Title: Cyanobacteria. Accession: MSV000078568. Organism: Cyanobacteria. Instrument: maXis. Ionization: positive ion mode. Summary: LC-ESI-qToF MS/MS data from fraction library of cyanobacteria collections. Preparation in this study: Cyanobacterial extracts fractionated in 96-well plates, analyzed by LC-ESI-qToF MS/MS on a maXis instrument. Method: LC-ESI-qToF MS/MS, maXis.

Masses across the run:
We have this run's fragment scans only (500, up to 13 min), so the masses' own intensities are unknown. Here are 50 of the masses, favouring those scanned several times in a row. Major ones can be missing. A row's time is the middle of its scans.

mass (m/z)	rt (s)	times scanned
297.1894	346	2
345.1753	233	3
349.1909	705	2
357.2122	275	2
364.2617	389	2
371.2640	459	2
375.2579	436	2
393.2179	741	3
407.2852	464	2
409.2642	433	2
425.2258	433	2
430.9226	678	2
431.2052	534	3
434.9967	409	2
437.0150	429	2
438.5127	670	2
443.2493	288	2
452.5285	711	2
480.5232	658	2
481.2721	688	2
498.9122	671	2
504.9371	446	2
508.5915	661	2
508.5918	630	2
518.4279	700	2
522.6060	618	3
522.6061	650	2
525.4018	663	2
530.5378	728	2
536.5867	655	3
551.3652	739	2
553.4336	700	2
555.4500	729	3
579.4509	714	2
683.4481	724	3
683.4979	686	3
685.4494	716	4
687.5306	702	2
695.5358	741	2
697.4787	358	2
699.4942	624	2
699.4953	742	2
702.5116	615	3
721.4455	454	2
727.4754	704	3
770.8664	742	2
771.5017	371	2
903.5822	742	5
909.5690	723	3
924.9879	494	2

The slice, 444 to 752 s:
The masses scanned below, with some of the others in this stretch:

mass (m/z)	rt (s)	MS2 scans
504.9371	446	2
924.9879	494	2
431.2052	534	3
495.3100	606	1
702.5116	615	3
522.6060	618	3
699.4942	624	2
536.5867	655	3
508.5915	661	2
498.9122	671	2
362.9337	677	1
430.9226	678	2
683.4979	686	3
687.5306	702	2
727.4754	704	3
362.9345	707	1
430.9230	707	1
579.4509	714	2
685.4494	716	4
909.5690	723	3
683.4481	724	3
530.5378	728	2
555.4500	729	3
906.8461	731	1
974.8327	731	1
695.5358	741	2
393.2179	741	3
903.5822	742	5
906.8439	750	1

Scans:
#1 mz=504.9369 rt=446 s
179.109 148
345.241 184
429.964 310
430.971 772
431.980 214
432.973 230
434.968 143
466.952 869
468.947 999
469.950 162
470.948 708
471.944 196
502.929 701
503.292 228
Likely inorganic or metal-containing ion. Estimated probability 0.80.

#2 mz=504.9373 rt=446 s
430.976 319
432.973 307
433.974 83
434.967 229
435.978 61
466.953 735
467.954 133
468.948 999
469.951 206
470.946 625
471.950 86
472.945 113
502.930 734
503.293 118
Likely inorganic or metal-containing ion. Estimated probability 0.80.

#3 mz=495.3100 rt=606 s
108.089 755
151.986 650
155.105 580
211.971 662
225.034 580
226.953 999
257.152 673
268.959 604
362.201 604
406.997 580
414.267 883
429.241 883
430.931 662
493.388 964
Ion formula probably C29H44NaO5+. This ion alone may not settle the call.

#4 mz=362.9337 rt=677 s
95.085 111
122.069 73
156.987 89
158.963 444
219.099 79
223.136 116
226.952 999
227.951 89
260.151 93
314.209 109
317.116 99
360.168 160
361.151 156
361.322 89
Likely inorganic or metal-containing ion. A better scan would help confirm this. Estimated probability 0.65.

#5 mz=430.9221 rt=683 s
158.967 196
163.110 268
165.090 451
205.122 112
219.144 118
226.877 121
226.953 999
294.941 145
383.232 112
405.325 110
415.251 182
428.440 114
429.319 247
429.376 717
Likely inorganic or metal-containing ion. A better scan would help confirm this. Estimated probability 0.66.

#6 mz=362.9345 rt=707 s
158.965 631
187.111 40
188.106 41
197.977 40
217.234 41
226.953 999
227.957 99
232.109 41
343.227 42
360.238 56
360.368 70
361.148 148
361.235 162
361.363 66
Likely inorganic or metal-containing ion. Estimated probability 0.80.

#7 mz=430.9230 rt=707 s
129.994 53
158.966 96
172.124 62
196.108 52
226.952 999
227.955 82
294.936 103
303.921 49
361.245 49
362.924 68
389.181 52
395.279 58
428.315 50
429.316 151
Likely inorganic or metal-containing ion. Estimated probability 0.80.

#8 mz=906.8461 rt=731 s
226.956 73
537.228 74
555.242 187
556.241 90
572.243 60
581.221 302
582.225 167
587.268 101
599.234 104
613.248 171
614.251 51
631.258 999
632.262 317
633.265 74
Ion formula probably C57H112NO6+. A better scan would help confirm this. Some main peaks are unassigned, so the spectrum may be mixed.

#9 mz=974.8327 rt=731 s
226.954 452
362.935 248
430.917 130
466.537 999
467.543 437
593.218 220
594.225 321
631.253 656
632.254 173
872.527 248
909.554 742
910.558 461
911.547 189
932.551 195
Ion formula probably C58H113NNaO8+. This ion alone may not settle the call. Some main peaks are unassigned, so the spectrum may be mixed.

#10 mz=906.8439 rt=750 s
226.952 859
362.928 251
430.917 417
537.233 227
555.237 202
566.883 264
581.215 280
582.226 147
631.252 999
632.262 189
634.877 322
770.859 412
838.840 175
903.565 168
Ion formula probably C57H112NO6+. A better scan would help confirm this. Some main peaks are unassigned, so the spectrum may be mixed.

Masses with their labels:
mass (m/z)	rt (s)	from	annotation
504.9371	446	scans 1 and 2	probably an inorganic or metal-containing ion
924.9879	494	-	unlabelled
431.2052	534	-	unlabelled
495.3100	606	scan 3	tentatively C29H44NaO5+
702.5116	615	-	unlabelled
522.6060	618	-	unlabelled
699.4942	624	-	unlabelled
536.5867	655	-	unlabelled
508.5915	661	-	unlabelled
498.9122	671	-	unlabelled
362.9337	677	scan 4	probably an inorganic or metal-containing ion
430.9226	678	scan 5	probably an inorganic or metal-containing ion
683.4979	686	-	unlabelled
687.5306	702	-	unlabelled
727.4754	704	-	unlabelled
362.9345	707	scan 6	probably an inorganic or metal-containing ion
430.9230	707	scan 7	probably an inorganic or metal-containing ion
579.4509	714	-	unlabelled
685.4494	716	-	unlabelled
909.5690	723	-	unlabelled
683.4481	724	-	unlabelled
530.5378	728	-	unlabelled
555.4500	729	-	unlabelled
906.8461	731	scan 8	tentatively C57H112NO6+ (the spectrum may be mixed)
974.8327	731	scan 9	tentatively C58H113NNaO8+ (the spectrum may be mixed)
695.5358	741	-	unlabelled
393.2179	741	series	probably an ethoxylated polymer, one of a series 44.026 Da apart in neutral mass
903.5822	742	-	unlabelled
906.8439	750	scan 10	tentatively C57H112NO6+ (the spectrum may be mixed)